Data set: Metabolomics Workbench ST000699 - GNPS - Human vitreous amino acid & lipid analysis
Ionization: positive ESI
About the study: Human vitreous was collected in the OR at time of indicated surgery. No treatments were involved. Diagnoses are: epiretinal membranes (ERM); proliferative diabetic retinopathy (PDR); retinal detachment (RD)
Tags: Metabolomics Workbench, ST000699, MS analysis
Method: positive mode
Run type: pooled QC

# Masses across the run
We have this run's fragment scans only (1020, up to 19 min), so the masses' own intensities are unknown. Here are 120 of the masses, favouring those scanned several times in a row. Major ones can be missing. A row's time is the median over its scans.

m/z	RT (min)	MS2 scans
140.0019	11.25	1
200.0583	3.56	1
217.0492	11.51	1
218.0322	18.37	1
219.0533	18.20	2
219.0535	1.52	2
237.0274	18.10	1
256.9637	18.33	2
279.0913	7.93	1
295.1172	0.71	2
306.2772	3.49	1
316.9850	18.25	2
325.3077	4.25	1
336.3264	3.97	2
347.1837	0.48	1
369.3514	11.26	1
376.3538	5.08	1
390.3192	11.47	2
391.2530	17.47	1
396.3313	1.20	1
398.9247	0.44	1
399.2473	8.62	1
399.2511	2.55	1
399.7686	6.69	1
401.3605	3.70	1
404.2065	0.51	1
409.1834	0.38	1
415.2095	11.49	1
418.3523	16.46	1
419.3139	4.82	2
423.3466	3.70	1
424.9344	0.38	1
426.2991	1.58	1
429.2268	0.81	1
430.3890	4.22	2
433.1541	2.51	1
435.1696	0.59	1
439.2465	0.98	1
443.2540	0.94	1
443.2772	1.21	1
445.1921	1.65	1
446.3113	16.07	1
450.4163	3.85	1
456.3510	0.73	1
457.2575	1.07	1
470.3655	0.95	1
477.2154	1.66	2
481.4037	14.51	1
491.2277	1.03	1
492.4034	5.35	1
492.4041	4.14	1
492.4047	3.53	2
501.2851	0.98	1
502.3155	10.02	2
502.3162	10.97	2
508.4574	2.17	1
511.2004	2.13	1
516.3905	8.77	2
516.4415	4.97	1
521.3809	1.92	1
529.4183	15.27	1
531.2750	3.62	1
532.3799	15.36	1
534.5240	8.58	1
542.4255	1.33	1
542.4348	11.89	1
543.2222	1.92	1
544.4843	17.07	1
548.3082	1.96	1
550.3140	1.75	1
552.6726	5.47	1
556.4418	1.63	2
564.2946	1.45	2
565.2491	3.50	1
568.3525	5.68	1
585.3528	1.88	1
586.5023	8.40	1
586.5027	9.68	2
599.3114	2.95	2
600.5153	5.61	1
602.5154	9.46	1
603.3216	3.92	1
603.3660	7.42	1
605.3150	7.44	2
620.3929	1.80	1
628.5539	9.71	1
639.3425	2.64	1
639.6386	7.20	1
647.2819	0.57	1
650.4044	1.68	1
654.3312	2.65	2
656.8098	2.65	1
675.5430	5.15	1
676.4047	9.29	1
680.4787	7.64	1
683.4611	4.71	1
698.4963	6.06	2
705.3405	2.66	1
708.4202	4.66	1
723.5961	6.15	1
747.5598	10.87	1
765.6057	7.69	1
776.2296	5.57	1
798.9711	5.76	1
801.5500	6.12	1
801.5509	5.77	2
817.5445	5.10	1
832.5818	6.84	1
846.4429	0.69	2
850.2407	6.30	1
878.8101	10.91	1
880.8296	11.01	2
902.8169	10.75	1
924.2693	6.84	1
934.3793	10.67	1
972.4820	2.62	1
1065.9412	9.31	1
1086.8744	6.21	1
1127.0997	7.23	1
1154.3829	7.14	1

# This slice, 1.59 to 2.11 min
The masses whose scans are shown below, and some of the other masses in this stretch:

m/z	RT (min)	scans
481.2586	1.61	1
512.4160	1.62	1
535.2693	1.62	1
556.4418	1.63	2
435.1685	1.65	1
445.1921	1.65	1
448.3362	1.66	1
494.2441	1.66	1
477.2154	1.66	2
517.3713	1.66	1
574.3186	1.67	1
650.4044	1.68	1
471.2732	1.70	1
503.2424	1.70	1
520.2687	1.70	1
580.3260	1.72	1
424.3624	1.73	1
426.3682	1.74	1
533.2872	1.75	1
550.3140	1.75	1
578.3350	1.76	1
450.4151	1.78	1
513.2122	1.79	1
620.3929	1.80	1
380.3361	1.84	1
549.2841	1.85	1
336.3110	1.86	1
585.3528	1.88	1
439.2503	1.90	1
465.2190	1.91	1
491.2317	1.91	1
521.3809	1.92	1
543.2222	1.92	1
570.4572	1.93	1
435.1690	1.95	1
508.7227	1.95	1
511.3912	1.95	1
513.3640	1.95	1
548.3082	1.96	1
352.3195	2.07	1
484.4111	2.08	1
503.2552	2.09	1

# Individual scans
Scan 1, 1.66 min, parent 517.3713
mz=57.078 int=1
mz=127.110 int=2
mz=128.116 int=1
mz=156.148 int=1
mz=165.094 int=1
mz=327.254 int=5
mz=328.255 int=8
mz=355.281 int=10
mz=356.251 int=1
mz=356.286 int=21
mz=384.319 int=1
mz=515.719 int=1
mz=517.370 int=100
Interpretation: Ion formula C26H54NaO8+; adduct and structure open. This ion alone may not settle the call.

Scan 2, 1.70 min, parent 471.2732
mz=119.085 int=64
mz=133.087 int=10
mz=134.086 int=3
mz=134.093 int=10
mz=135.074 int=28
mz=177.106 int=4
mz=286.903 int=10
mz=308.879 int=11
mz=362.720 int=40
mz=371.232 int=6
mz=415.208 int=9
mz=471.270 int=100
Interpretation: Low-mass fragments fit 133.087 C6H13O3+, 119.085 C9H11+. Possible markers: 133.087 (polyethylene glycol unit). No formula scored well. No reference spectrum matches.

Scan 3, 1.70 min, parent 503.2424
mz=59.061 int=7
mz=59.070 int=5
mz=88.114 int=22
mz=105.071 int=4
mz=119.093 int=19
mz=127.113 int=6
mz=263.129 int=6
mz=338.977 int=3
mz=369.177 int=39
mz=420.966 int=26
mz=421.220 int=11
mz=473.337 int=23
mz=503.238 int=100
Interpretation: Low-mass fragments fit 105.071 C8H9+, 59.061 C2H7N2+. No formula scored well. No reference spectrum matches.

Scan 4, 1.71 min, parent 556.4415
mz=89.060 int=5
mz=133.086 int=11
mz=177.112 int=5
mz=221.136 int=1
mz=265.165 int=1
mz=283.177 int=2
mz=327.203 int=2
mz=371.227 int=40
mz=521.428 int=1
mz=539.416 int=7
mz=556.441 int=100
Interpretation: [M+NH4]+ of C28H58O9; probably Octaethylene glycol monododecyl ether, CCCCCCCCCCCCOCCOCCOCCOCCOCCOCCOCCOCCO or a near isomer. Class: Organooxygen compounds.
Annotated peaks:
89.060 C4H9O2+
133.086 C6H13O3+
177.112 C8H17O4+
283.177 C12H27O7+
327.203 C14H31O8+
371.227 C16H35O9+
539.416 C28H59O9+ (NH3 lost)
556.441 precursor

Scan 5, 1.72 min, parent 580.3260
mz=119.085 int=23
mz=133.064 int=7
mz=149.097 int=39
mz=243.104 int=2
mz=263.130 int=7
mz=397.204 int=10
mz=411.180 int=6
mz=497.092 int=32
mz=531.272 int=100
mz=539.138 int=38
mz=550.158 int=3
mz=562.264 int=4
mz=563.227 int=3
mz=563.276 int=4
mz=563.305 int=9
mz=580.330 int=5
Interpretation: Low-mass fragments fit 149.097 C10H13O+, 119.085 C9H11+. No formula scored well. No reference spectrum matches.

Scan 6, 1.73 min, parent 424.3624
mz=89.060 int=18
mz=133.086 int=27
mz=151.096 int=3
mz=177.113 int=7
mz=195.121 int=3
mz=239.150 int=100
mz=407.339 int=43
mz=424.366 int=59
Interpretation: [M+NH4]+ of C22H46O6; probably Laureth-5, CCCCCCCCCCCCOCCOCCOCCOCCOCCO or a near isomer. Class: Organooxygen compounds.
Annotated peaks:
239.150 C10H23O6+
407.339 C22H47O6+ (NH3 lost)
424.366 precursor

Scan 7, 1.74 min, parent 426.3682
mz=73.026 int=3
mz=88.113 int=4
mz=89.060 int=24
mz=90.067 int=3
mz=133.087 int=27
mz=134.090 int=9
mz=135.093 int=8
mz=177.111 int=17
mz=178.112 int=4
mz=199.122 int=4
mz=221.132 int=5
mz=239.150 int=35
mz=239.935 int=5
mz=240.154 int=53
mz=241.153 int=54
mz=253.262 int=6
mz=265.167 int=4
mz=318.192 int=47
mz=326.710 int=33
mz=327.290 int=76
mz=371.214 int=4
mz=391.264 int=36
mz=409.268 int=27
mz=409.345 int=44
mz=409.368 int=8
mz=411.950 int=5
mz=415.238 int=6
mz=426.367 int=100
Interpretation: Low-mass fragments fit 133.087 C6H13O3+, 89.060 C4H9O2+, 88.113 C5H14N+. Possible markers: 133.087 (polyethylene glycol unit), 89.060 (polyethylene glycol unit). No formula scored well. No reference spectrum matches.

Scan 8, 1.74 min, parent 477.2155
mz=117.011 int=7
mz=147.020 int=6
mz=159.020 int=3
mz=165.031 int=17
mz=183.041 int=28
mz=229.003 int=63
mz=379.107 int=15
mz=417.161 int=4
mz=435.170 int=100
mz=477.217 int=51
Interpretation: Best ion formula, uncertain: C22H39O7P2+. Class: Benzene and substituted derivatives.
Annotated peaks:
147.020 C5H8O3P+
165.031 C5H10O4P+
229.003 C5H11O6P2+
379.107 C15H25O7P2+ (C7H14 lost)
417.161 C19H31O6P2+ (C3H8O lost)
435.170 C19H33O7P2+ (C3H6 lost)
477.217 precursor

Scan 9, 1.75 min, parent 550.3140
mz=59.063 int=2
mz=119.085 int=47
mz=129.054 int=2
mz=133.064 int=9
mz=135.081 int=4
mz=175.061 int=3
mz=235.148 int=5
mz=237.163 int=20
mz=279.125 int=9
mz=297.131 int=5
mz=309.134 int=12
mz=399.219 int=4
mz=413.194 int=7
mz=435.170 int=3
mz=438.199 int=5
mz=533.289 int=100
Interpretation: Precursor loses NH3 to 533.289. Low-mass fragments fit 119.085 C9H11+. Candidate ion formulas, none certain: C28H44N3O8+ 0.13. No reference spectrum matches.

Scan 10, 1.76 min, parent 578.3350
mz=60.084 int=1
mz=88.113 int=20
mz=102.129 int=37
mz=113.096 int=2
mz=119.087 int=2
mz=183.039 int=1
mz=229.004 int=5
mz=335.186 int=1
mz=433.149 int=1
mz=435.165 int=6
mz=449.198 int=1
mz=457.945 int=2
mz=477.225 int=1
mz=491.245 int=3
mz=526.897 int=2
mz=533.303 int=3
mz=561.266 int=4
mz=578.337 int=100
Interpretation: Low-mass fragments fit 119.087 C9H11+, 102.129 C6H16N+. No formula scored well. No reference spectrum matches.

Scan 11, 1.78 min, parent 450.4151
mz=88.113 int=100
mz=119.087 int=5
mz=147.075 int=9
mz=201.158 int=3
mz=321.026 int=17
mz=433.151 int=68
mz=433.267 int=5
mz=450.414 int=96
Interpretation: Low-mass fragments fit 119.087 C9H11+, 88.113 C5H14N+. No formula scored well. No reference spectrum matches.

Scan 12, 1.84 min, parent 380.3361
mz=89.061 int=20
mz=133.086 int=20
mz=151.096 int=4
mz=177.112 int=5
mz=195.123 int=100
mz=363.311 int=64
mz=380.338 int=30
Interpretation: [M+NH4]+ of C20H42O5; probably 3,6,9,12-Tetraoxatetracosan-1-ol, CCCCCCCCCCCCOCCOCCOCCOCCO or a near isomer.
Annotated peaks:
151.096 C6H15O4+
195.123 C8H19O5+
363.311 C20H43O5+ (NH3 lost)
380.338 precursor

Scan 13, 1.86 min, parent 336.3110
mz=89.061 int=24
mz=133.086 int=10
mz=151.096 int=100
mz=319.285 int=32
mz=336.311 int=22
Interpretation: [M+NH4]+ of C18H38O4; probably Triethylene Glycol Monododecyl Ether, CCCCCCCCCCCCOCCOCCOCCO or a near isomer. Class: Organooxygen compounds.
Annotated peaks:
151.096 C6H15O4+
319.285 C18H39O4+ (NH3 lost)
336.311 precursor

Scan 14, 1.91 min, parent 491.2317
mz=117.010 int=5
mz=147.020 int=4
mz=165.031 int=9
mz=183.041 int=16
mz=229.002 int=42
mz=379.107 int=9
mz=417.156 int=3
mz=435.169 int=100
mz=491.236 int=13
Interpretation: Best ion formula, uncertain: C23H41O7P2+. Class: Benzene and substituted derivatives.
Annotated peaks:
147.020 C5H8O3P+
165.031 C5H10O4P+
229.002 C5H11O6P2+
379.107 C15H25O7P2+
435.169 C19H33O7P2+ (C4H8 lost)
491.236 precursor

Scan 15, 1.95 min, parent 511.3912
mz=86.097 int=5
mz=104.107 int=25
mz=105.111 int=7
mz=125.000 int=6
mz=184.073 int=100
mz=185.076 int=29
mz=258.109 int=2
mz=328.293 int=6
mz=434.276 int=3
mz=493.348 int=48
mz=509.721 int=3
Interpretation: C25H56N2O6P+; most likely C25H52NO6P as [M+NH4]+. No structure assigned. Class: Glycerophospholipids.
Annotated peaks:
86.097 C5H12N+
104.107 C5H14NO+
125.000 C2H6O4P+
184.073 C5H15NO4P+

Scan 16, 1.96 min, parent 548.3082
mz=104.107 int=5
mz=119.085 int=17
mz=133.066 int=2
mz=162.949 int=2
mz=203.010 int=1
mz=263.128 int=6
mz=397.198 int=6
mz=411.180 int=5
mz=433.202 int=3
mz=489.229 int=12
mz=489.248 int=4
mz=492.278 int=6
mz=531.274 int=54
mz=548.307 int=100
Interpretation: Low-mass fragments fit 119.085 C9H11+, 104.107 C5H14NO+. No formula scored well. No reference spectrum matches.

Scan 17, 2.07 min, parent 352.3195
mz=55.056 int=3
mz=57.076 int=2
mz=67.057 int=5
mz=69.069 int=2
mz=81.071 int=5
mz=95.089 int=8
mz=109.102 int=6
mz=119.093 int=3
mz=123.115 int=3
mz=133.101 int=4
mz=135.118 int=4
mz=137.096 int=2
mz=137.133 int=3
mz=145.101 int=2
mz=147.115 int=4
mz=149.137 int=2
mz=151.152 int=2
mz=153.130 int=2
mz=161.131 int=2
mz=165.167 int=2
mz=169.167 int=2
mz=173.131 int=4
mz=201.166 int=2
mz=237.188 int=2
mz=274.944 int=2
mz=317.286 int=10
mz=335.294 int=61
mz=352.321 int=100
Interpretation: Best ion formula, uncertain: C22H42NO2+. This scan alone may not settle the call.
Annotated peaks:
81.071 C6H9+
109.102 C8H13+
133.101 C10H13+
137.133 C10H17+
317.286 C22H37O+ (H2O + NH3 lost)
335.294 C22H39O2+ (NH3 lost)
352.321 precursor

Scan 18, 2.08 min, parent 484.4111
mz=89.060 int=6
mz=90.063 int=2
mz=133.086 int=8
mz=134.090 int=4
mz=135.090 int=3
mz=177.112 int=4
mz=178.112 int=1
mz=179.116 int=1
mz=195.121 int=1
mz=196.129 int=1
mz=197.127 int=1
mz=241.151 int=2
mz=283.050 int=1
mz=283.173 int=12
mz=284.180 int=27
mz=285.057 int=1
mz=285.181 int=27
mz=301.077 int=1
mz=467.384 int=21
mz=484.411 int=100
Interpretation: Precursor loses NH3 to 467.384. Low-mass fragments fit 89.060 C4H9O2+. Possible markers: 89.060 (polyethylene glycol unit). No formula scored well. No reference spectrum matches.

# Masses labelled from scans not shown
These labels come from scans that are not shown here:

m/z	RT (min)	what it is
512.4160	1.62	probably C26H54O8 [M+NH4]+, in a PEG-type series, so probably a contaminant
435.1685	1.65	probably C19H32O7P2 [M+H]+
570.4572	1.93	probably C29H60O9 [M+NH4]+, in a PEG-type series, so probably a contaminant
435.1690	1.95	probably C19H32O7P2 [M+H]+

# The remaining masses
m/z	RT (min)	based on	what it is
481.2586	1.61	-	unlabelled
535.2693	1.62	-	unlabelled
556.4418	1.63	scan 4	likely Octaethylene glycol monododecyl ether or an isomer, C28H58O9 [M+NH4]+, usually a lab contaminant
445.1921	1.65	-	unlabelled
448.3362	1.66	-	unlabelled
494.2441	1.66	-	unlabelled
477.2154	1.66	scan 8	tentatively C22H39O7P2+
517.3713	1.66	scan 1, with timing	probably [M+Na]+ of the molecule that gives 512.4160 (C26H54O8), in a PEG-type series, so probably a contaminant
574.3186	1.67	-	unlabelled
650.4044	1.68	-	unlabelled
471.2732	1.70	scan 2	unlabelled
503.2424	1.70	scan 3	unlabelled
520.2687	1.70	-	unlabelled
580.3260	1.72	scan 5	unlabelled
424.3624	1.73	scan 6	likely Laureth-5 or an isomer, C22H46O6 [M+NH4]+, usually a lab contaminant
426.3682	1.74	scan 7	unlabelled
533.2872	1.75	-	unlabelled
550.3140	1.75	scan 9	unlabelled
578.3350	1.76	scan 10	unlabelled
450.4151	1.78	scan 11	unlabelled
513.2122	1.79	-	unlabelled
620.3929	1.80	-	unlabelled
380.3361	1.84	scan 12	likely 3,6,9,12-Tetraoxatetracosan-1-ol or an isomer, C20H42O5 [M+NH4]+, usually a lab contaminant
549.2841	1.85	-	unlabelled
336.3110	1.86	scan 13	likely Triethylene Glycol Monododecyl Ether or an isomer, C18H38O4 [M+NH4]+, usually a lab contaminant
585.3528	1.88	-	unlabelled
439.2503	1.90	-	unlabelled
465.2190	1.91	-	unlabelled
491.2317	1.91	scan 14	tentatively C23H41O7P2+
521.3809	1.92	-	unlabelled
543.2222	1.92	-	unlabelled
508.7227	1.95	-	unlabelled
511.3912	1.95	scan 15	probably C25H52NO6P [M+NH4]+
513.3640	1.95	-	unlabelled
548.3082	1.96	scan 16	unlabelled
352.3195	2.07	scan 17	tentatively C22H42NO2+
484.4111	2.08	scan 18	unlabelled
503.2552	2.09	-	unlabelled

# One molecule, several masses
- At 1.62 min, 2 masses probably come from one molecule, C26H54O8, in a PEG-type series, so probably a contaminant: 512.4160 [M+NH4]+ and 517.3713 [M+Na]+.